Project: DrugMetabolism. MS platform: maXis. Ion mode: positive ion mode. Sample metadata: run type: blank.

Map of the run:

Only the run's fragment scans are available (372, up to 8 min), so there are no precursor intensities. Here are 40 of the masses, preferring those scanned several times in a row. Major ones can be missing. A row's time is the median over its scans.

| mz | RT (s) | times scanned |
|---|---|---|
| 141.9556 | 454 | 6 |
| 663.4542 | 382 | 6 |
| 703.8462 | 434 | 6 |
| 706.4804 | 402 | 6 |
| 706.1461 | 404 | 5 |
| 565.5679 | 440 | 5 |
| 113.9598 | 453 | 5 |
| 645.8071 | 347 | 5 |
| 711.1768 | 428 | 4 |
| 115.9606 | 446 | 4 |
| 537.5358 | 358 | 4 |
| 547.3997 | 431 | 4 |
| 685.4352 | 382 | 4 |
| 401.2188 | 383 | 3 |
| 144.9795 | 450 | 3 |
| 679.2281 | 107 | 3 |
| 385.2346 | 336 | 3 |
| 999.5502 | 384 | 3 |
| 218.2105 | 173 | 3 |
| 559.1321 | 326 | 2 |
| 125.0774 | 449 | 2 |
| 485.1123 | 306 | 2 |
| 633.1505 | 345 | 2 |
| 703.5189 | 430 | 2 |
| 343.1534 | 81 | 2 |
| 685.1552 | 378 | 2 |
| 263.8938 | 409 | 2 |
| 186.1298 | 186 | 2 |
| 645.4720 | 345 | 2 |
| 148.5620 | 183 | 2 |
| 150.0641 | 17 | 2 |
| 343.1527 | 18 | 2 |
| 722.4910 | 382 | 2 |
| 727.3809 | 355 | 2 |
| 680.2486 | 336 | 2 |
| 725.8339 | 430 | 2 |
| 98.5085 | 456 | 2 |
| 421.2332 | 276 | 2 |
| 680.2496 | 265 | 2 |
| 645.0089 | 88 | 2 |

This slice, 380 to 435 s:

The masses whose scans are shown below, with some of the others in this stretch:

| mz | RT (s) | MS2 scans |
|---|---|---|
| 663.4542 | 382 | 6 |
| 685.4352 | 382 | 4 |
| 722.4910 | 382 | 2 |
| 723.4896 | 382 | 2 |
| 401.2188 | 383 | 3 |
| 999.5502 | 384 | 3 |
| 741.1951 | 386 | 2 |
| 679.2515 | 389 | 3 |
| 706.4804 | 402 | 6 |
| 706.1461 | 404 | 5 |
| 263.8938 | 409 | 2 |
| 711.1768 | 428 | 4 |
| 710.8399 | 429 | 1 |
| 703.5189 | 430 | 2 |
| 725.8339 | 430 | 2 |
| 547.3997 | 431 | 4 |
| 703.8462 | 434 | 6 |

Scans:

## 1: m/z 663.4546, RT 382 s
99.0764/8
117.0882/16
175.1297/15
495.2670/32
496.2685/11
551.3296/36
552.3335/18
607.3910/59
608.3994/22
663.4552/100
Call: Formula C42H63O4P, ion [M+H]+. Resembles Tris(2,4-di-tert-butylphenyl)phosphate (CC(C)(C)c1ccc(OP(=O)(Oc2ccc(C(C)(C)C)cc2C(C)(C)C)Oc2ccc(C(C)(C)C)cc2C(C)(C)C)c(C(C)(C)C)c1) but not peak for peak; possibly an isomer.
Assigned peaks: 663.4552 = precursor | 607.3910 = C38H56O4P+ loss of C4H8 | 551.3296 = C34H48O4P+ | 495.2670 = C30H40O4P+

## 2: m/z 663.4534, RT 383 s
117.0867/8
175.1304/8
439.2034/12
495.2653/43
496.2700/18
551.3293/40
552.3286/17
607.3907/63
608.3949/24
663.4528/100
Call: Neutral formula C42H63O4P ([M+H]+); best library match Tris(2,4-di-tert-butylphenyl)phosphate, SMILES CC(C)(C)c1ccc(OP(=O)(Oc2ccc(C(C)(C)C)cc2C(C)(C)C)Oc2ccc(C(C)(C)C)cc2C(C)(C)C)c(C(C)(C)C)c1. Regioisomers cannot be ruled out by MS2.
Assigned peaks: 663.4528 = precursor | 607.3907 = C38H56O4P+ loss of C4H8 | 551.3293 = C34H48O4P+ | 495.2653 = C30H40O4P+ | 439.2034 = C26H32O4P+

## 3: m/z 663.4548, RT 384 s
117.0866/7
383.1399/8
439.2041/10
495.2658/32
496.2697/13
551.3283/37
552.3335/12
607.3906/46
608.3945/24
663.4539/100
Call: Putatively Tris(2,4-di-tert-butylphenyl)phosphate (C42H63O4P, [M+H]+): CC(C)(C)c1ccc(OP(=O)(Oc2ccc(C(C)(C)C)cc2C(C)(C)C)Oc2ccc(C(C)(C)C)cc2C(C)(C)C)c(C(C)(C)C)c1.
Assigned peaks: 663.4539 = precursor | 607.3906 = C38H56O4P+ loss of C4H8 | 551.3283 = C34H48O4P+ | 495.2658 = C30H40O4P+ | 439.2041 = C26H32O4P+ | 383.1399 = C22H24O4P+

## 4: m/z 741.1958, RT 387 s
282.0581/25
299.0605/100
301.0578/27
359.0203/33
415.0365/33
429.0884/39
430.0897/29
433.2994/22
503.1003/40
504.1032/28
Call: Likely siloxane background ion. This scan alone may not settle the call.

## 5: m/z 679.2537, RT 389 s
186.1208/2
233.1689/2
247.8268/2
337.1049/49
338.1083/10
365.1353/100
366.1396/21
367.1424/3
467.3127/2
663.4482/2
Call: No confident match or formula.

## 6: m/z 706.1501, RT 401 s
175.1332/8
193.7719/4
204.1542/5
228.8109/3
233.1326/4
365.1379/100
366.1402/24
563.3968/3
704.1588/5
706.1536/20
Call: Ranked ion formulas (unconfirmed): C31H32NO16S+ 0.09.

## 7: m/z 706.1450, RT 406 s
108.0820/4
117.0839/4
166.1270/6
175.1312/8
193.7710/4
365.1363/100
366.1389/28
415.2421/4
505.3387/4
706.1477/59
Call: Formula C27H30F2N3O15P ([M+H]+), rings plus double bonds: 14. No structure assigned.
Assigned peaks: 706.1477 = precursor | 175.1312 = C9H19O3+

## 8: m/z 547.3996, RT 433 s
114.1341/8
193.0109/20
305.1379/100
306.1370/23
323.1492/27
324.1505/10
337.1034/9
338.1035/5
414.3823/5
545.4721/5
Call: Likely formula C33H54O6 ([M+H]+, ion C33H55O6+). Class: Benzene and substituted derivatives.
Assigned peaks: 323.1492 = C17H23O6+ | 305.1379 = C17H21O5+ | 193.0109 = C9H5O5+
Structure candidates for C33H54O6 [M+H]+, most likely first: Tris(2-ethylhexyl)trimellitate, CCCCC(CC)COC(=O)c1ccc(C(=O)OCC(CC)CCCC)c(C(=O)OCC(CC)CCCC)c1 (0.34) | trioctyl benzene-1,2,4-tricarboxylate, CCCCCCCCOC(=O)c1ccc(C(=O)OCCCCCCCC)c(C(=O)OCCCCCCCC)c1 (0.30) | trioctan-2-yl benzene-1,2,4-tricarboxylate, CCCCCCC(C)OC(=O)c1ccc(C(=O)OC(C)CCCCCC)c(C(=O)OC(C)CCCCCC)c1 (0.04) | other (0.32)

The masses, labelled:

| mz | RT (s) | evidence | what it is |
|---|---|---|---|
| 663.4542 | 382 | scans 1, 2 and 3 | putatively Tris(2,4-di-tert-butylphenyl)phosphate, C42H63O4P [M+H]+, usually a lab contaminant |
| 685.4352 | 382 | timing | probably [M+Na]+ of the molecule that gives 663.4542 (putatively Tris(2,4-di-tert-butylphenyl)phosphate), usually a lab contaminant |
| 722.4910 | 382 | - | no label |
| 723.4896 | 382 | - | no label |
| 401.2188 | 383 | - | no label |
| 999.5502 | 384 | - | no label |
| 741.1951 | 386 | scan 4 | probably a siloxane background ion |
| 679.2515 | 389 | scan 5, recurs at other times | no label (perhaps background, or a peak's tail) |
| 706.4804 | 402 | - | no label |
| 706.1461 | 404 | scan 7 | probably C27H30F2N3O15P [M+H]+ |
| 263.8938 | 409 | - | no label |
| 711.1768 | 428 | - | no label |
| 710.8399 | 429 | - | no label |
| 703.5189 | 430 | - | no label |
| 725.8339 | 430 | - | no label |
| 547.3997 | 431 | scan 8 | probably C33H54O6 [M+H]+ |
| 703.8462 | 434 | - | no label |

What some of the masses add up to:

- At 382 s, 2 masses probably come from one molecule, putatively Tris(2,4-di-tert-butylphenyl)phosphate (C42H63O4P), usually a lab contaminant: 663.4542 [M+H]+ and 685.4352 [M+Na]+.